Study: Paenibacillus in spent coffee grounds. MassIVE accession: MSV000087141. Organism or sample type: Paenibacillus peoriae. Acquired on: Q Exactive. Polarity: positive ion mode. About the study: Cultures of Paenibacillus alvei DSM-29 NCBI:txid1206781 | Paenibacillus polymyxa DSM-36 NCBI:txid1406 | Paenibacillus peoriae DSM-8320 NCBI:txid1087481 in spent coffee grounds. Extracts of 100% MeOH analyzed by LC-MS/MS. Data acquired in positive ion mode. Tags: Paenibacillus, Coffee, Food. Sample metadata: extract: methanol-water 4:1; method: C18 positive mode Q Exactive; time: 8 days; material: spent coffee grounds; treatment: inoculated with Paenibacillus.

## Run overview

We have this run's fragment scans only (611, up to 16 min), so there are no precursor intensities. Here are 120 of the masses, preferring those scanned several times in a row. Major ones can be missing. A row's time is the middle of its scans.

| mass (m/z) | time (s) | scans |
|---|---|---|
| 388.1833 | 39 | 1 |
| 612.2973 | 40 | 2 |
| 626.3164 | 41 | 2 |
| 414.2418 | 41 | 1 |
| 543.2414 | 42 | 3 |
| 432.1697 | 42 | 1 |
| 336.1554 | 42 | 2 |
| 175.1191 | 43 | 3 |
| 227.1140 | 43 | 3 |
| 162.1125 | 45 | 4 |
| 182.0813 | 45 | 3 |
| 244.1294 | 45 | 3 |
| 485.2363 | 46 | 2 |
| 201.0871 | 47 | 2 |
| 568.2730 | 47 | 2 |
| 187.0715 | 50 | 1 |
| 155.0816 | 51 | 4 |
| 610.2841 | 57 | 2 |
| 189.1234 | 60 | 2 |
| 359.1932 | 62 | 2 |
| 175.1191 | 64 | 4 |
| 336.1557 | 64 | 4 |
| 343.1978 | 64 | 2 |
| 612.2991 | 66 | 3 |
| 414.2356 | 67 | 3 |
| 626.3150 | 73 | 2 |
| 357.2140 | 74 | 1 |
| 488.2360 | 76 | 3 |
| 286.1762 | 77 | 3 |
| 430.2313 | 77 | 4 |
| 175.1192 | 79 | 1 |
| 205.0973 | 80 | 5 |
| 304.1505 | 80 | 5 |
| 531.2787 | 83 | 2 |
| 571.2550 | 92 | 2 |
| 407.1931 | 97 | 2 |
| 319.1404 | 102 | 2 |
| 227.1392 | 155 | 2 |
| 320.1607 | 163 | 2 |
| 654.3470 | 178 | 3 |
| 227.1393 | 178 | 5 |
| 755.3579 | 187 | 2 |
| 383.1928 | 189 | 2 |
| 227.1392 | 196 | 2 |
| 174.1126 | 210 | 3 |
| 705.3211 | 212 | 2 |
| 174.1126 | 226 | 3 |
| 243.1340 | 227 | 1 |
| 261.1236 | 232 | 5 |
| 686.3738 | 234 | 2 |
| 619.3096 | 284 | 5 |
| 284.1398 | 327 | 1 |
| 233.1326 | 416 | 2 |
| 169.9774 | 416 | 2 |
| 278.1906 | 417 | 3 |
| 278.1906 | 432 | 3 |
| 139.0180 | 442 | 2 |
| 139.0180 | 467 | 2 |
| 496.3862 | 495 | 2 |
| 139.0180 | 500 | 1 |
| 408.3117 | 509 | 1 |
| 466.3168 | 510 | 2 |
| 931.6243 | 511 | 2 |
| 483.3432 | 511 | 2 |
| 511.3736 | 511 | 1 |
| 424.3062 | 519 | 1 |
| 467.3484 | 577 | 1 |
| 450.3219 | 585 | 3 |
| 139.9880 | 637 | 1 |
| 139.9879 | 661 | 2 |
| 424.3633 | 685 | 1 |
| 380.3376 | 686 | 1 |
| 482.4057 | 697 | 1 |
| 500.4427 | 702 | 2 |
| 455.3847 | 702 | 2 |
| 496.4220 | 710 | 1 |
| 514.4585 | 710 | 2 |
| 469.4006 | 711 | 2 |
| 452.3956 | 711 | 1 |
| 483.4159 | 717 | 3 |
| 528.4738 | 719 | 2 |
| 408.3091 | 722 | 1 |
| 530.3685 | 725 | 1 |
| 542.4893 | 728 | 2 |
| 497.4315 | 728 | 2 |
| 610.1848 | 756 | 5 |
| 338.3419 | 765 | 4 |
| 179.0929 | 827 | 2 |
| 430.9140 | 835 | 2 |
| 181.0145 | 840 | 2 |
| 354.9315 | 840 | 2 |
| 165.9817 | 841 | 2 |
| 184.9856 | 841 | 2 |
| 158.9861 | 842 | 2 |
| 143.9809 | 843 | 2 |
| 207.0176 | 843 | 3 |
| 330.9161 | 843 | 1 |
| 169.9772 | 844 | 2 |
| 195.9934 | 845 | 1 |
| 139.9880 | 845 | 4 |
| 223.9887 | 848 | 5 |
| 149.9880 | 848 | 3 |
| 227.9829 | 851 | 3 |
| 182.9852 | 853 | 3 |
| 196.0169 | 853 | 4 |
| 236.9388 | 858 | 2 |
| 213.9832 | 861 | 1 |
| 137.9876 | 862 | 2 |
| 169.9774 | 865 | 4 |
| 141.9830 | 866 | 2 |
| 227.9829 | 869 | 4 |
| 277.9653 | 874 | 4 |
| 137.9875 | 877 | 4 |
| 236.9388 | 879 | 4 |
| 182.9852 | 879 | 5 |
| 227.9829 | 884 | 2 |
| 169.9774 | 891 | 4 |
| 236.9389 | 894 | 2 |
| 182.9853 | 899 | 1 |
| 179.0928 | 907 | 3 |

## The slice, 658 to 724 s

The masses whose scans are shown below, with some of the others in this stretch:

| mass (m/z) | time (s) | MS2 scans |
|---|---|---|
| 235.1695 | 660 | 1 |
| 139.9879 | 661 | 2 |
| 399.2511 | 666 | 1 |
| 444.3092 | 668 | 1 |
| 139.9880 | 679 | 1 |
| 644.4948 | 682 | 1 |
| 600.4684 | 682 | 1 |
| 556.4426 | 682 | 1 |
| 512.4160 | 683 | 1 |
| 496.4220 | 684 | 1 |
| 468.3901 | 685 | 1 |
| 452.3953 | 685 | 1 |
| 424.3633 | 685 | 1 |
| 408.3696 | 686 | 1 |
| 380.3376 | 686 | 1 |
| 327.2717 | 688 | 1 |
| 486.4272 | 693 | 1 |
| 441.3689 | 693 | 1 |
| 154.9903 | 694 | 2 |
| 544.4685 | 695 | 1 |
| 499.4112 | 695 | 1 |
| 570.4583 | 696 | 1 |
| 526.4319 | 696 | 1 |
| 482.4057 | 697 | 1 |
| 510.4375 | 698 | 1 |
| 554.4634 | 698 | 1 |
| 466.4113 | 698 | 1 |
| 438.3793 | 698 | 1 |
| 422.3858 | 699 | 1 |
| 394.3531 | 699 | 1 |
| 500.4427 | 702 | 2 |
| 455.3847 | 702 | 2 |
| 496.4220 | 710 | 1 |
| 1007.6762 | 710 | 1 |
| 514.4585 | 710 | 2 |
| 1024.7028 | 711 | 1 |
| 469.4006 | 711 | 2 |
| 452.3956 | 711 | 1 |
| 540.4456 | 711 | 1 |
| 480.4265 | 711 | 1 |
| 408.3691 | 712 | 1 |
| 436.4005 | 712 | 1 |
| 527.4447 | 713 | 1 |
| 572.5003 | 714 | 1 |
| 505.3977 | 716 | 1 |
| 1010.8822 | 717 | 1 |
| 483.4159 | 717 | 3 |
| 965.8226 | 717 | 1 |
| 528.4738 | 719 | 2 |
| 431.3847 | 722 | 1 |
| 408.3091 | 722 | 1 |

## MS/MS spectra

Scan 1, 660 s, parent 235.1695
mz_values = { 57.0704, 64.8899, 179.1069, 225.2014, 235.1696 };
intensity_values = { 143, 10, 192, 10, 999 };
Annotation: Likely formula C15H22O2 ([M+H]+, ion C15H23O2+). Confidence 0.92.
Peaks:
  m/z 57.0704 C4H9+
  m/z 179.1069 C11H15O2+ (loss of C4H8)
  m/z 235.1696 C15H23O2+ precursor
Ranked candidates for C15H22O2 [M+H]+:
  3,5-Ditert-butyl-4-hydroxybenzaldehyde, CC(C)(C)c1cc(C=O)cc(C(C)(C)C)c1O 0.38
  1-(4-butoxyphenyl)pentan-1-one, CCCCOc1ccc(C(=O)CCCC)cc1 0.07
  3,5-Di-tert-butylsalicylaldehyde, CC(C)(C)c1cc(C=O)c(O)c(C(C)(C)C)c1 0.07
  not listed 0.48

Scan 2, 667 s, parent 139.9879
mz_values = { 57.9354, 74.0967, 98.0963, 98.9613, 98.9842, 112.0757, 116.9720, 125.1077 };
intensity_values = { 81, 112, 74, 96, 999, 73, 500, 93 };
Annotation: Reads as inorganic or metal-containing ion. Confidence 0.80.

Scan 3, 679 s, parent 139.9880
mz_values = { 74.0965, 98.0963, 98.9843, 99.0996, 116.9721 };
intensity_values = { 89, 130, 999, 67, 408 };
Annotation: Reads as inorganic or metal-containing ion. Confidence 0.65.

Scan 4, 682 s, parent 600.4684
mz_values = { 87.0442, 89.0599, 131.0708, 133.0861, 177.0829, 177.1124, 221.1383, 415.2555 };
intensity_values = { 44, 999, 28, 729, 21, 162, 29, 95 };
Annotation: [M+NH4]+ of C30H62O10; probably Polidocanol, CCCCCCCCCCCCOCCOCCOCCOCCOCCOCCOCCOCCOCCO or a near isomer. Confidence 0.86. Class: Organooxygen compounds.
Peaks:
  m/z 87.0442 C4H7O2+
  m/z 89.0599 C4H9O2+
  m/z 133.0861 C6H13O3+
  m/z 177.1124 C8H17O4+
  m/z 415.2555 C18H39O10+

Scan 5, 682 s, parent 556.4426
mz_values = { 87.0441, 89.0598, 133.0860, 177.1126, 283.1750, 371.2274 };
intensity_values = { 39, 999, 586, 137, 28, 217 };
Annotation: [M+NH4]+ of C28H58O9; probably Octaethylene glycol monododecyl ether, CCCCCCCCCCCCOCCOCCOCCOCCOCCOCCOCCOCCO or a near isomer. Confidence 0.74. Class: Organooxygen compounds.
Peaks:
  m/z 89.0598 C4H9O2+
  m/z 133.0860 C6H13O3+
  m/z 177.1126 C8H17O4+
  m/z 371.2274 C16H35O9+

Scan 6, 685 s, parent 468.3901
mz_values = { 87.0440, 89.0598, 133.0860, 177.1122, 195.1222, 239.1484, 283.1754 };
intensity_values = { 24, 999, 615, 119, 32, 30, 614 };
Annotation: Likely formula C24H50O7 ([M+NH4]+, ion C24H54NO7+). Confidence 0.84. Class: Organooxygen compounds.
Peaks:
  m/z 283.1754 C12H27O7+
Ranked candidates for C24H50O7 [M+NH4]+:
  Hexaethylene glycol monododecyl ether, CCCCCCCCCCCCOCCOCCOCCOCCOCCOCCO 0.38
  CCCCCCCCCCC(C)OCCOCCOCCOCCOCCOCCO (in silico) 0.05
  not listed 0.57

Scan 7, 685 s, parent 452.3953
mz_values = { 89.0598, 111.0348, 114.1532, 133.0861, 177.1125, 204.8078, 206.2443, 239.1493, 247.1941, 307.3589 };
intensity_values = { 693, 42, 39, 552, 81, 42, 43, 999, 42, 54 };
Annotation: [M+NH4]+ of C24H50O6; probably CCCCCCCCCCCCCCOCCOCCOCCOCCOCCO or a near isomer. Confidence 0.74. Class: Organooxygen compounds.
Peaks:
  m/z 239.1493 C10H23O6+

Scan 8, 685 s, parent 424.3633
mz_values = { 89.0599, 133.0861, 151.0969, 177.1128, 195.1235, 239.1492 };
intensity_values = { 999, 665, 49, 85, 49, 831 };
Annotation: [M+NH4]+ of C22H46O6; probably Laureth-5, CCCCCCCCCCCCOCCOCCOCCOCCOCCO or a near isomer. Confidence 0.78. Class: Organooxygen compounds.
Peaks:
  m/z 151.0969 C6H15O4+
  m/z 195.1235 C8H19O5+
  m/z 239.1492 C10H23O6+
Ranked candidates for C22H46O6 [M+NH4]+:
  Laureth-5, CCCCCCCCCCCCOCCOCCOCCOCCOCCO 0.49
  CCCCCCCCCCC(C)OCCOCCOCCOCCOCCO 0.17
  CCCCCCCCCC(CC)OCCOCCOCCOCCOCCO 0.09
  CCCCCCCC(CCCC)OCCOCCOCCOCCOCCO 0.04
  not listed 0.21

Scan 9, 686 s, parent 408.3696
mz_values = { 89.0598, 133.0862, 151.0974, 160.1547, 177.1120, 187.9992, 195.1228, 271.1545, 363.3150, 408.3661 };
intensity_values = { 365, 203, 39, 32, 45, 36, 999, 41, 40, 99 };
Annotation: Likely formula C22H46O5 ([M+NH4]+, ion C22H50NO5+). Confidence 0.84. Class: Organooxygen compounds.
Peaks:
  m/z 195.1228 C8H19O5+
  m/z 408.3661 C22H50NO5+ precursor
Ranked candidates for C22H46O5 [M+NH4]+:
  2-[2-[2-(2-tetradecoxyethoxy)ethoxy]ethoxy]ethanol, CCCCCCCCCCCCCCOCCOCCOCCOCCO 0.30
  CCCCCCCCCCCCC(C)OCCOCCOCCOCCO (in silico) 0.03
  not listed 0.67

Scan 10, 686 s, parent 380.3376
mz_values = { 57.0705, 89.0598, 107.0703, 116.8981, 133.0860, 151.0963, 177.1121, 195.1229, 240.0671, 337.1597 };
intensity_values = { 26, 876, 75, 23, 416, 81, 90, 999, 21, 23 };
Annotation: [M+NH4]+ of C20H42O5; a weak lead is 3,6,9,12-Tetraoxatetracosan-1-ol, CCCCCCCCCCCCOCCOCCOCCOCCO or something close to it. Confidence 0.69.
Peaks:
  m/z 107.0703 C4H11O3+
  m/z 151.0963 C6H15O4+
  m/z 195.1229 C8H19O5+

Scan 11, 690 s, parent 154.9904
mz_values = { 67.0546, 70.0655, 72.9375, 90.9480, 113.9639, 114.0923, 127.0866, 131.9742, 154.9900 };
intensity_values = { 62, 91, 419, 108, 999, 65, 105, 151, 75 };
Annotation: Reads as inorganic or metal-containing ion. Confidence 0.80.

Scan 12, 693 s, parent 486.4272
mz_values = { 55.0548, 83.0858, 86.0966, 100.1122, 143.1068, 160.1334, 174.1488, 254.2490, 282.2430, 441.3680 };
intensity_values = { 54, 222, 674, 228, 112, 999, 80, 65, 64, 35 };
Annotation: Candidate ion formulas, none certain: C27H56N3O4+, score 0.78. Top candidate: [M+H]+ of C27H55N3O4. If C27H56N3O4+: fragments: 282.2430 C17H32NO2+, 254.2490 C16H32NO+, 174.1488 C9H20NO2+, 160.1334 C8H18NO2+, 143.1068 C8H15O2+, 100.1122 C6H14N+, 86.0966 C5H12N+, 83.0858 C6H11+, 55.0548 C4H7+.

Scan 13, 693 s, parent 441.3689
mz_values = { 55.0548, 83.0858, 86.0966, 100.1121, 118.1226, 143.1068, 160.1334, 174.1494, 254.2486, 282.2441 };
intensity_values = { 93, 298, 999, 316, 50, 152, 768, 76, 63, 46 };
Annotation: Likely formula C25H48N2O4 ([M+H]+, ion C25H49N2O4+). Confidence 0.96. Class: Carboxylic acids and derivatives.
Peaks:
  m/z 55.0548 C4H7+
  m/z 83.0858 C6H11+
  m/z 86.0966 C5H12N+
  m/z 100.1121 C6H14N+
  m/z 118.1226 C6H16NO+
  m/z 143.1068 C8H15O2+
  m/z 160.1334 C8H18NO2+
  m/z 174.1494 C9H20NO2+
  m/z 254.2486 C16H32NO+

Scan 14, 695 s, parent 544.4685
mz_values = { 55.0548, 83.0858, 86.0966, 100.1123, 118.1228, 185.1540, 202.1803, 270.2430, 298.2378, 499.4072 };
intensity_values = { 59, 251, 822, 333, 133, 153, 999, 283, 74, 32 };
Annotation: Fragments with one fitting formula: 118.1228 C6H16NO+, 100.1123 C6H14N+, 86.0966 C5H12N+, 83.0858 C6H11+. Often a marker: 86.0966 (leucine or isoleucine immonium); isomers are possible. Candidate ion formulas, none certain: C30H62N3O5+, score 0.27.

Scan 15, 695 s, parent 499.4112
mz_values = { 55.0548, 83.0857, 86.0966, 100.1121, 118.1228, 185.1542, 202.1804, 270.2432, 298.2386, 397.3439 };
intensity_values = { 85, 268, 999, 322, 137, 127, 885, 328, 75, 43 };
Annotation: Ion formula C28H55N2O5+; adduct and structure open. Confidence 0.98. Class: Carboxylic acids and derivatives.
Peaks:
  m/z 55.0548 C4H7+
  m/z 83.0857 C6H11+
  m/z 86.0966 C5H12N+
  m/z 100.1121 C6H14N+
  m/z 118.1228 C6H16NO+
  m/z 185.1542 C11H21O2+
  m/z 202.1804 C11H24NO2+
  m/z 270.2432 C16H32NO2+
  m/z 298.2386 C17H32NO3+
  m/z 397.3439 C23H45N2O3+

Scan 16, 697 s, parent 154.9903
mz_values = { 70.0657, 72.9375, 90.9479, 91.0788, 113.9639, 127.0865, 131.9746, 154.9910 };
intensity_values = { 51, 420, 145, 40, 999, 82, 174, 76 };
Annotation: Reads as inorganic or metal-containing ion. Confidence 0.80.

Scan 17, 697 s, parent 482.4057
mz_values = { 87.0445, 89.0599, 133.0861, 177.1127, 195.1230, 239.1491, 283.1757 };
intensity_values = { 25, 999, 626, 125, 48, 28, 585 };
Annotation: Likely formula C25H52O7 ([M+NH4]+, ion C25H56NO7+). Confidence 0.88.
Peaks:
  m/z 195.1230 C8H19O5+
  m/z 283.1757 C12H27O7+
Ranked candidates for C25H52O7 [M+NH4]+:
  CCCCCCCCCCCCCOCCOCCOCCOCCOCCOCCO 0.27
  CCCCCCCCCCCC(C)OCCOCCOCCOCCOCCOCCO (in silico) 0.08
  not listed 0.65

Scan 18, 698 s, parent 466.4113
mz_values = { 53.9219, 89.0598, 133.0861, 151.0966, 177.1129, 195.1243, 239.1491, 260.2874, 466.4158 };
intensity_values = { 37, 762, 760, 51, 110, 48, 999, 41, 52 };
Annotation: Likely formula C25H52O6 ([M+NH4]+, ion C25H56NO6+). Confidence 0.89.
Peaks:
  m/z 151.0966 C6H15O4+
  m/z 239.1491 C10H23O6+
  m/z 466.4158 C25H56NO6+ precursor
Ranked candidates for C25H52O6 [M+NH4]+:
  CCCCCCCCCCCCCCCOCCOCCOCCOCCOCCO 0.29
  CCCCCCCCCCCCCC(C)OCCOCCOCCOCCOCCO (in silico) 0.06
  not listed 0.65

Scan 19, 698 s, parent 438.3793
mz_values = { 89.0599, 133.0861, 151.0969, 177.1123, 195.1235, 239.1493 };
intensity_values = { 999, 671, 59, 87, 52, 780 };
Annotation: Likely formula C23H48O6 ([M+NH4]+, ion C23H52NO6+). Confidence 0.89.
Peaks:
  m/z 151.0969 C6H15O4+
  m/z 195.1235 C8H19O5+
  m/z 239.1493 C10H23O6+
Ranked candidates for C23H48O6 [M+NH4]+:
  2-[2-[2-[2-(2-tridecoxyethoxy)ethoxy]ethoxy]ethoxy]ethanol, CCCCCCCCCCCCCOCCOCCOCCOCCOCCO 0.20
  CCCCCCCCCCCC(C)OCCOCCOCCOCCOCCO (in silico) 0.11
  not listed 0.69

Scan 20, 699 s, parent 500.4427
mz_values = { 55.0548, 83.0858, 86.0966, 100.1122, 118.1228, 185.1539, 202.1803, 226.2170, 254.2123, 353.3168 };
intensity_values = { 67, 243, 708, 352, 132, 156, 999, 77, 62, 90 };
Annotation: Fragments with one fitting formula: 118.1228 C6H16NO+, 100.1122 C6H14N+, 86.0966 C5H12N+, 83.0858 C6H11+, 55.0548 C4H7+. Often a marker: 86.0966 (leucine or isoleucine immonium); isomers are possible. Candidate ion formulas, none certain: C28H58N3O4+, score 0.30.

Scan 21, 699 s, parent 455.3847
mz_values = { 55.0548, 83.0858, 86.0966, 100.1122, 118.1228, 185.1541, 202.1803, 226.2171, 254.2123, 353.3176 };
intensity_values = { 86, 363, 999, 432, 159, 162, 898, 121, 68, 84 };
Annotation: Likely formula C26H50N2O4 ([M+H]+, ion C26H51N2O4+). Confidence 0.94. Class: Carboxylic acids and derivatives.
Peaks:
  m/z 55.0548 C4H7+
  m/z 83.0858 C6H11+
  m/z 86.0966 C5H12N+
  m/z 100.1122 C6H14N+
  m/z 118.1228 C6H16NO+
  m/z 185.1541 C11H21O2+
  m/z 202.1803 C11H24NO2+
  m/z 226.2171 C14H28NO+
  m/z 254.2123 C15H28NO2+
  m/z 353.3176 C21H41N2O2+

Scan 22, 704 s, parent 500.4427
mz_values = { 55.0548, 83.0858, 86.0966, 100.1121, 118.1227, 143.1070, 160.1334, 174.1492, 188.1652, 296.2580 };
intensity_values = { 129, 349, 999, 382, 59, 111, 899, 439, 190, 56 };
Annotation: Tentative composition C28H58N3O4+. This ion alone may not settle the call. Confidence 0.54.
Peaks:
  m/z 55.0548 C4H7+
  m/z 83.0858 C6H11+
  m/z 86.0966 C5H12N+
  m/z 100.1121 C6H14N+
  m/z 118.1227 C6H16NO+
  m/z 143.1070 C8H15O2+
  m/z 160.1334 C8H18NO2+
  m/z 174.1492 C9H20NO2+
  m/z 188.1652 C10H22NO2+
  m/z 296.2580 C18H34NO2+

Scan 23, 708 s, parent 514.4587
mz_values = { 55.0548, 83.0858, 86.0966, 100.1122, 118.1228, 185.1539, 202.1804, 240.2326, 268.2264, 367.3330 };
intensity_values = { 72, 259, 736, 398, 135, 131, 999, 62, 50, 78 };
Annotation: Fragments with one fitting formula: 118.1228 C6H16NO+, 100.1122 C6H14N+, 86.0966 C5H12N+, 83.0858 C6H11+. Often a marker: 86.0966 (leucine or isoleucine immonium); isomers are possible. Candidate ion formulas, none certain: C29H60N3O4+, score 0.14.

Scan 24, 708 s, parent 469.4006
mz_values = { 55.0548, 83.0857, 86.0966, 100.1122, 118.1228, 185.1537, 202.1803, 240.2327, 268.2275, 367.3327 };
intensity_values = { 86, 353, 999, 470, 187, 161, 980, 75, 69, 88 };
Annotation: Likely formula C27H52N2O4 ([M+H]+, ion C27H53N2O4+). Confidence 0.98. Class: Carboxylic acids and derivatives.
Peaks:
  m/z 55.0548 C4H7+
  m/z 83.0857 C6H11+
  m/z 86.0966 C5H12N+
  m/z 100.1122 C6H14N+
  m/z 118.1228 C6H16NO+
  m/z 185.1537 C11H21O2+
  m/z 202.1803 C11H24NO2+
  m/z 240.2327 C15H30NO+
  m/z 268.2275 C16H30NO2+
  m/z 367.3327 C22H43N2O2+

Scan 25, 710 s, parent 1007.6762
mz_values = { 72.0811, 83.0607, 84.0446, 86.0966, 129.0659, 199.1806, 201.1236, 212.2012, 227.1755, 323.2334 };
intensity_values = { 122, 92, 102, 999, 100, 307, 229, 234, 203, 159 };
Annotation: [M+H]+ of C51H90N8O12; a weak lead is Lichenysin G13, CCC(C)CCCCCCC1CC(=O)NC(CCC(N)=O)C(=O)NC(CC(C)C)C(=O)NC(CC(C)C)C(=O)NC(C(C)C)C(=O)NC(CC(=O)O)C(=O)NC(CC(C)C)C(=O)NC(C(C)CC)C(=O)O1 or something close to it. Confidence 0.51. Class: Peptidomimetics.
Peaks:
  m/z 72.0811 C4H10N+
  m/z 83.0607 C4H7N2+
  m/z 84.0446 C4H6NO+
  m/z 86.0966 C5H12N+
  m/z 129.0659 C5H9N2O2+
  m/z 199.1806 C11H23N2O+
  m/z 201.1236 C9H17N2O3+
  m/z 212.2012 C13H26NO+
  m/z 227.1755 C12H23N2O2+
  m/z 323.2334 C18H31N2O3+

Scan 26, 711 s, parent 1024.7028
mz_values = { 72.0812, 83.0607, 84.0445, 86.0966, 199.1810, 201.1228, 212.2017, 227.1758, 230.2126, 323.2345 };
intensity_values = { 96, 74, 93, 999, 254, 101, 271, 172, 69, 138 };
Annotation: Elutes with scan 25, and the two masses fit one molecule, C51H90N8O12, as [M+H]+ there and [M+NH4]+ here. [M+NH4]+ of C51H90N8O12; a weak lead is Lichenysin G13, CCC(C)CCCCCCC1CC(=O)NC(CCC(N)=O)C(=O)NC(CC(C)C)C(=O)NC(CC(C)C)C(=O)NC(C(C)C)C(=O)NC(CC(=O)O)C(=O)NC(CC(C)C)C(=O)NC(C(C)CC)C(=O)O1 or something close to it. Confidence 0.52. Class: Peptidomimetics.
Peaks:
  m/z 72.0812 C4H10N+
  m/z 83.0607 C4H7N2+
  m/z 84.0445 C4H6NO+
  m/z 86.0966 C5H12N+
  m/z 199.1810 C11H23N2O+
  m/z 201.1228 C9H17N2O3+
  m/z 212.2017 C13H26NO+
  m/z 227.1758 C12H23N2O2+
  m/z 230.2126 C13H28NO2+

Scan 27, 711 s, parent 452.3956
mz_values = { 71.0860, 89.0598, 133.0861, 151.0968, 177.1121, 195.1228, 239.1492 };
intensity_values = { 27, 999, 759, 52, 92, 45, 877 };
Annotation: [M+NH4]+ of C24H50O6; probably CCCCCCCCCCCCCCOCCOCCOCCOCCOCCO or a near isomer. Confidence 0.75. Class: Organooxygen compounds.
Peaks:
  m/z 151.0968 C6H15O4+
  m/z 195.1228 C8H19O5+
  m/z 239.1492 C10H23O6+

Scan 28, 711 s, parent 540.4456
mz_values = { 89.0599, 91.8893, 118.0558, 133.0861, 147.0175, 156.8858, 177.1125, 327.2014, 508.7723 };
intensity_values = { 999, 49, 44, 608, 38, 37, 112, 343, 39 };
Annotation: [M+NH4]+ of C28H58O8; a weak lead is CCCCCCCCCCCCCCOCCOCCOCCOCCOCCOCCOCCO or something close to it. Confidence 0.60. Class: Organooxygen compounds.
Peaks:
  m/z 327.2014 C14H31O8+

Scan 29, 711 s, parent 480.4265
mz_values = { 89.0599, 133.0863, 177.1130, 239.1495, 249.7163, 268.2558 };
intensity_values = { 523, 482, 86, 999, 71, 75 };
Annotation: [M+NH4]+ of C26H54O6; a weak lead is 2-[2-[2-[2-(2-hexadecoxyethoxy)ethoxy]ethoxy]ethoxy]ethanol, CCCCCCCCCCCCCCCCOCCOCCOCCOCCOCCO or something close to it. Confidence 0.55. Class: Organooxygen compounds.
Peaks:
  m/z 239.1495 C10H23O6+

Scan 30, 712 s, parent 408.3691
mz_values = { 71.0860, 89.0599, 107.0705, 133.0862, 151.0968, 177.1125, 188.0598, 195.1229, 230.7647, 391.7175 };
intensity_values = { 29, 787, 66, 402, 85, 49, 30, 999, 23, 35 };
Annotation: [M+NH4]+ of C22H46O5; a weak lead is 2-[2-[2-(2-tetradecoxyethoxy)ethoxy]ethoxy]ethanol, CCCCCCCCCCCCCCOCCOCCOCCOCCO or something close to it. Confidence 0.64.
Peaks:
  m/z 107.0705 C4H11O3+
  m/z 151.0968 C6H15O4+
  m/z 195.1229 C8H19O5+

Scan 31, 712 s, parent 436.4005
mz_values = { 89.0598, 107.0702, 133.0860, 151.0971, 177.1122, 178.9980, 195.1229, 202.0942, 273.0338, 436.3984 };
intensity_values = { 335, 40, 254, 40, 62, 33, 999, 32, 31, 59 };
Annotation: [M+NH4]+ of C24H50O5; a weak lead is 2-[2-[2-(2-hexadecoxyethoxy)ethoxy]ethoxy]ethanol, CCCCCCCCCCCCCCCCOCCOCCOCCOCCO or something close to it. Confidence 0.52.
Peaks:
  m/z 107.0702 C4H11O3+
  m/z 195.1229 C8H19O5+
  m/z 436.3984 C24H54NO5+ precursor

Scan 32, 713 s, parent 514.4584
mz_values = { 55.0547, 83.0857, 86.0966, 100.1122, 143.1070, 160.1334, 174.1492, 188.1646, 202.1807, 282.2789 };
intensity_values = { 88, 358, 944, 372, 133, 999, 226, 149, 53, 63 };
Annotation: Fragments with one fitting formula: 174.1492 C9H20NO2+, 160.1334 C8H18NO2+, 143.1070 C8H15O2+, 100.1122 C6H14N+, 86.0966 C5H12N+, 83.0857 C6H11+, 55.0547 C4H7+. Often a marker: 86.0966 (leucine or isoleucine immonium); isomers are possible. Candidate ion formulas, none certain: C29H60N3O4+, score 0.16.

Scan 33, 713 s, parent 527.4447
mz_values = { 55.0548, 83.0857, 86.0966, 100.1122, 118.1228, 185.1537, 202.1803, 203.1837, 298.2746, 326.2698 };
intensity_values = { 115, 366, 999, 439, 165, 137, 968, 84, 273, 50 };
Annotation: Fragments with one fitting formula: 118.1228 C6H16NO+, 100.1122 C6H14N+, 86.0966 C5H12N+, 83.0857 C6H11+, 55.0548 C4H7+. Often a marker: 86.0966 (leucine or isoleucine immonium); isomers are possible.

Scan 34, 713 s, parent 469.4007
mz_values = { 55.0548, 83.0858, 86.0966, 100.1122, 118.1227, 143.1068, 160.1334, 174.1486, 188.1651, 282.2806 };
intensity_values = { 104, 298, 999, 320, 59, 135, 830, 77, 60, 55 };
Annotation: Likely formula C27H52N2O4 ([M+H]+, ion C27H53N2O4+). Confidence 0.91. Class: Carboxylic acids and derivatives. A better scan would help confirm this.
Peaks:
  m/z 55.0548 C4H7+
  m/z 83.0858 C6H11+
  m/z 86.0966 C5H12N+
  m/z 100.1122 C6H14N+
  m/z 118.1227 C6H16NO+
  m/z 143.1068 C8H15O2+
  m/z 160.1334 C8H18NO2+
  m/z 174.1486 C9H20NO2+
  m/z 188.1651 C10H22NO2+

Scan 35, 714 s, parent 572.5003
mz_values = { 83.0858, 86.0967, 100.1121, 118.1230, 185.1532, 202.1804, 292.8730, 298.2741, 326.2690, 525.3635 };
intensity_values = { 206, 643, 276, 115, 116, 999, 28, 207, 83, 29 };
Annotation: Fragments with one fitting formula: 118.1230 C6H16NO+, 100.1121 C6H14N+, 86.0967 C5H12N+, 83.0858 C6H11+. Often a marker: 86.0967 (leucine or isoleucine immonium); isomers are possible. Candidate ion formulas, none certain: C32H66N3O5+, score 0.30.

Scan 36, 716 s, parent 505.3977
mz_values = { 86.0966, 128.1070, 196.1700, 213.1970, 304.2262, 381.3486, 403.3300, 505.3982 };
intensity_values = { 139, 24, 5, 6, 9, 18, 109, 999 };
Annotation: Likely formula C28H54N2O4 ([M+Na]+, ion C28H54N2NaO4+). Confidence 0.92. Class: Carboxylic acids and derivatives. This ion alone may not settle the call.
Peaks:
  m/z 86.0966 C5H12N+
  m/z 128.1070 C7H14NO+
  m/z 213.1970 C12H25N2O+
  m/z 403.3300 C23H44N2NaO2+
  m/z 505.3982 C28H54N2NaO4+ precursor

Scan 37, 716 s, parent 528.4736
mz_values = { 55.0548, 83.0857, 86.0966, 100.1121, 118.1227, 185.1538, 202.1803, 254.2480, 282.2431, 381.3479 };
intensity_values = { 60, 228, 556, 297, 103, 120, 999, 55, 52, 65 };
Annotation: Fragments with one fitting formula: 118.1227 C6H16NO+, 100.1121 C6H14N+, 86.0966 C5H12N+, 83.0857 C6H11+, 55.0548 C4H7+. Often a marker: 86.0966 (leucine or isoleucine immonium); isomers are possible. Candidate ion formulas, none certain: C30H62N3O4+, score 0.32.

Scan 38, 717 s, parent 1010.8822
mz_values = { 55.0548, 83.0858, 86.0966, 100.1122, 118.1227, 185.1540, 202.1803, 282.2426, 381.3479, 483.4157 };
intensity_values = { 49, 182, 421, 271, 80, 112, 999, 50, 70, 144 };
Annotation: Tentative composition C58H116N5O8+. This ion alone may not settle the call. Confidence 0.58.
Peaks:
  m/z 55.0548 C4H7+
  m/z 83.0858 C6H11+
  m/z 86.0966 C5H12N+
  m/z 100.1122 C6H14N+
  m/z 118.1227 C6H16NO+
  m/z 185.1540 C11H21O2+
  m/z 202.1803 C11H24NO2+
  m/z 282.2426 C17H32NO2+
  m/z 381.3479 C23H45N2O2+
  m/z 483.4157 C28H55N2O4+

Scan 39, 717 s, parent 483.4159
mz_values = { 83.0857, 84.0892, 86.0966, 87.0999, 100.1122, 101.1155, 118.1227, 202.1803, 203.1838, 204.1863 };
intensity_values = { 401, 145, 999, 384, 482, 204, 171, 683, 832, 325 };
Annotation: Elutes with scan 36, and together they fit one molecule, C28H54N2O4, as [M+Na]+ there and [M+H]+ here. That would make the ion C28H55N2O4+.
Peaks:
  m/z 83.0857 C6H11+
  m/z 86.0966 C5H12N+
  m/z 100.1122 C6H14N+
  m/z 118.1227 C6H16NO+
  m/z 202.1803 C11H24NO2+
Ranked candidates for C28H54N2O4 [M+H]+:
  CCCCCCCCCCCC(=O)NC(C(=O)NCCCCCCCCCCC(=O)O)C(C)C 0.15
  not listed 0.85

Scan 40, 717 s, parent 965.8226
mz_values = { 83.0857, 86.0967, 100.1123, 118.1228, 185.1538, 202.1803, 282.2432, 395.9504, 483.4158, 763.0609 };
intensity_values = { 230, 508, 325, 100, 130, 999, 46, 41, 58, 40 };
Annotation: Comes out with scan 36, and the two masses fit one molecule, C28H54N2O4, as [M+Na]+ there and [2M+H]+ here. That would make the ion C56H109N4O8+.
Peaks:
  m/z 83.0857 C6H11+
  m/z 86.0967 C5H12N+
  m/z 100.1123 C6H14N+
  m/z 118.1228 C6H16NO+
  m/z 185.1538 C11H21O2+
  m/z 202.1803 C11H24NO2+
  m/z 282.2432 C17H32NO2+
  m/z 483.4158 C28H55N2O4+

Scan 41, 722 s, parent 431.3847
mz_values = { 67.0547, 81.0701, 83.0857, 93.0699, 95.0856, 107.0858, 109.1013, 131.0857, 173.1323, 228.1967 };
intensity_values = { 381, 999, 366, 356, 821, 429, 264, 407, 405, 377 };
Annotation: Candidate ion formulas, none certain: C24H51N2O4+, score 0.73. If C24H51N2O4+: peaks explained: 228.1967 C13H26NO2+, 173.1323 C13H17+, 131.0857 C10H11+, 109.1013 C8H13+, 107.0858 C8H11+, 95.0856 C7H11+, 93.0699 C7H9+, 83.0857 C6H11+, 81.0701 C6H9+, 67.0547 C5H7+.

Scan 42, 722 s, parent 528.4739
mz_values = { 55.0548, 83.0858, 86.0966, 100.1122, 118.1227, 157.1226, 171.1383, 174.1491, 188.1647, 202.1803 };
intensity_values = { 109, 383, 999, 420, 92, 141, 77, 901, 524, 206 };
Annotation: Fragments with one fitting formula: 174.1491 C9H20NO2+, 171.1383 C10H19O2+, 157.1226 C9H17O2+, 118.1227 C6H16NO+, 100.1122 C6H14N+, 86.0966 C5H12N+, 83.0858 C6H11+, 55.0548 C4H7+. Often a marker: 86.0966 (leucine or isoleucine immonium); isomers are possible. Candidate ion formulas, none certain: C30H62N3O4+, score 0.22.

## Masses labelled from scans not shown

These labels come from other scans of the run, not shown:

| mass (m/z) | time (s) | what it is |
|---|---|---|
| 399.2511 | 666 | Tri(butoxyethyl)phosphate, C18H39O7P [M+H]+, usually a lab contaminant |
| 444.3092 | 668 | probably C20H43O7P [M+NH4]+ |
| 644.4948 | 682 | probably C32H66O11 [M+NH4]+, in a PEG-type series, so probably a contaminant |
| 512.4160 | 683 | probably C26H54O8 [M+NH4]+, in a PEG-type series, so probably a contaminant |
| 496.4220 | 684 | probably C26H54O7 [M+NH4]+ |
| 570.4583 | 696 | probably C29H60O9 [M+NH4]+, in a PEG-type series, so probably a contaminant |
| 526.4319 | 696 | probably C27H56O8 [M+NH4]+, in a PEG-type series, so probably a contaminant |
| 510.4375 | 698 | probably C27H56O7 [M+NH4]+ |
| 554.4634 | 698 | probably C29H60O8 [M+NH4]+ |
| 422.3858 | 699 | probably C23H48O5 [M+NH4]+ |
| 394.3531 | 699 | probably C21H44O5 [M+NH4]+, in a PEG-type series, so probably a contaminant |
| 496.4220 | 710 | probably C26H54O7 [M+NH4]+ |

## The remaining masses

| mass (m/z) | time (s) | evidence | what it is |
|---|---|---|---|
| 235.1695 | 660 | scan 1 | probably C15H22O2 [M+H]+ |
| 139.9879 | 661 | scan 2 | probably an inorganic or metal-containing ion |
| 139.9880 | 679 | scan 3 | probably an inorganic or metal-containing ion |
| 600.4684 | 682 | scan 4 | likely Polidocanol or an isomer, C30H62O10 [M+NH4]+, usually a lab contaminant |
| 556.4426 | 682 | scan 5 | likely Octaethylene glycol monododecyl ether or an isomer, C28H58O9 [M+NH4]+, usually a lab contaminant |
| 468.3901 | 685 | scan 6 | probably C24H50O7 [M+NH4]+, in a PEG-type series, so probably a contaminant |
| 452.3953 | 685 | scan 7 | likely CCCCCCCCCCCCCCOCCOCCOCCOCCOCCO or an isomer, C24H50O6 [M+NH4]+, usually a lab contaminant |
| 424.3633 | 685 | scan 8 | likely Laureth-5 or an isomer, C22H46O6 [M+NH4]+, usually a lab contaminant |
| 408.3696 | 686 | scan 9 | probably C22H46O5 [M+NH4]+ |
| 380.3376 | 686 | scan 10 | tentatively 3,6,9,12-Tetraoxatetracosan-1-ol or an isomer, C20H42O5 [M+NH4]+, usually a lab contaminant |
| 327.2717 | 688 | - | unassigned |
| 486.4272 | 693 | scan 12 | unassigned |
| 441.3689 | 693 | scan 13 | probably C25H48N2O4 [M+H]+ |
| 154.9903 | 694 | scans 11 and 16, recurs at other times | probably an inorganic or metal-containing ion (perhaps background, or a peak's tail) |
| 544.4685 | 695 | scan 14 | unassigned |
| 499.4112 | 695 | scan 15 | C28H55N2O5+ |
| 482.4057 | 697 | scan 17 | probably C25H52O7 [M+NH4]+, in a PEG-type series, so probably a contaminant |
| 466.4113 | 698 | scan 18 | probably C25H52O6 [M+NH4]+ |
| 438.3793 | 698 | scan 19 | probably C23H48O6 [M+NH4]+, in a PEG-type series, so probably a contaminant |
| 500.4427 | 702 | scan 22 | tentatively C28H58N3O4+ |
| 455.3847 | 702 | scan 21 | probably C26H50N2O4 [M+H]+ |
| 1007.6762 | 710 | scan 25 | tentatively Lichenysin G13 or an isomer, C51H90N8O12 [M+H]+ |
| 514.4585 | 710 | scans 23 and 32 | unassigned |
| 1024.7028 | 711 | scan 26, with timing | probably [M+NH4]+ of the molecule that gives 1007.6762 (tentatively Lichenysin G13 or an isomer) |
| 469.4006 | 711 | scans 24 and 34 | probably C27H52N2O4 [M+H]+ |
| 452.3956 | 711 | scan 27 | likely CCCCCCCCCCCCCCOCCOCCOCCOCCOCCO or an isomer, C24H50O6 [M+NH4]+, usually a lab contaminant |
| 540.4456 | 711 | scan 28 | tentatively CCCCCCCCCCCCCCOCCOCCOCCOCCOCCOCCOCCO or an isomer, C28H58O8 [M+NH4]+, usually a lab contaminant |
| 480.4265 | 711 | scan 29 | tentatively 2-[2-[2-[2-(2-hexadecoxyethoxy)ethoxy]ethoxy]ethoxy]ethanol or an isomer, C26H54O6 [M+NH4]+, usually a lab contaminant |
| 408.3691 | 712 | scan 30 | tentatively 2-[2-[2-(2-tetradecoxyethoxy)ethoxy]ethoxy]ethanol or an isomer, C22H46O5 [M+NH4]+, usually a lab contaminant |
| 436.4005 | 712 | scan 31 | tentatively 2-[2-[2-(2-hexadecoxyethoxy)ethoxy]ethoxy]ethanol or an isomer, C24H50O5 [M+NH4]+, usually a lab contaminant |
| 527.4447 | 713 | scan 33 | unassigned |
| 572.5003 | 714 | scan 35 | unassigned |
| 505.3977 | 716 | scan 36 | probably C28H54N2O4 [M+Na]+ |
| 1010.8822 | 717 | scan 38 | tentatively C58H116N5O8+ |
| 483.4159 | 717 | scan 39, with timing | probably [M+H]+ of the molecule that gives 505.3977 (C28H54N2O4) |
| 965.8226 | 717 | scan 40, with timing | probably [2M+H]+ of the molecule that gives 505.3977 (C28H54N2O4) |
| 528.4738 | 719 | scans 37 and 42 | unassigned |
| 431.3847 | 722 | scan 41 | unassigned |
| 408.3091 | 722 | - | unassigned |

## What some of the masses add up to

- At 710 s, 2 masses probably come from one molecule, tentatively Lichenysin G13 or an isomer (C51H90N8O12): 1007.6762 [M+H]+ and 1024.7028 [M+NH4]+.
- At 716 s, 3 masses probably come from one molecule, C28H54N2O4: 505.3977 [M+Na]+, 483.4159 [M+H]+ and 965.8226 [2M+H]+.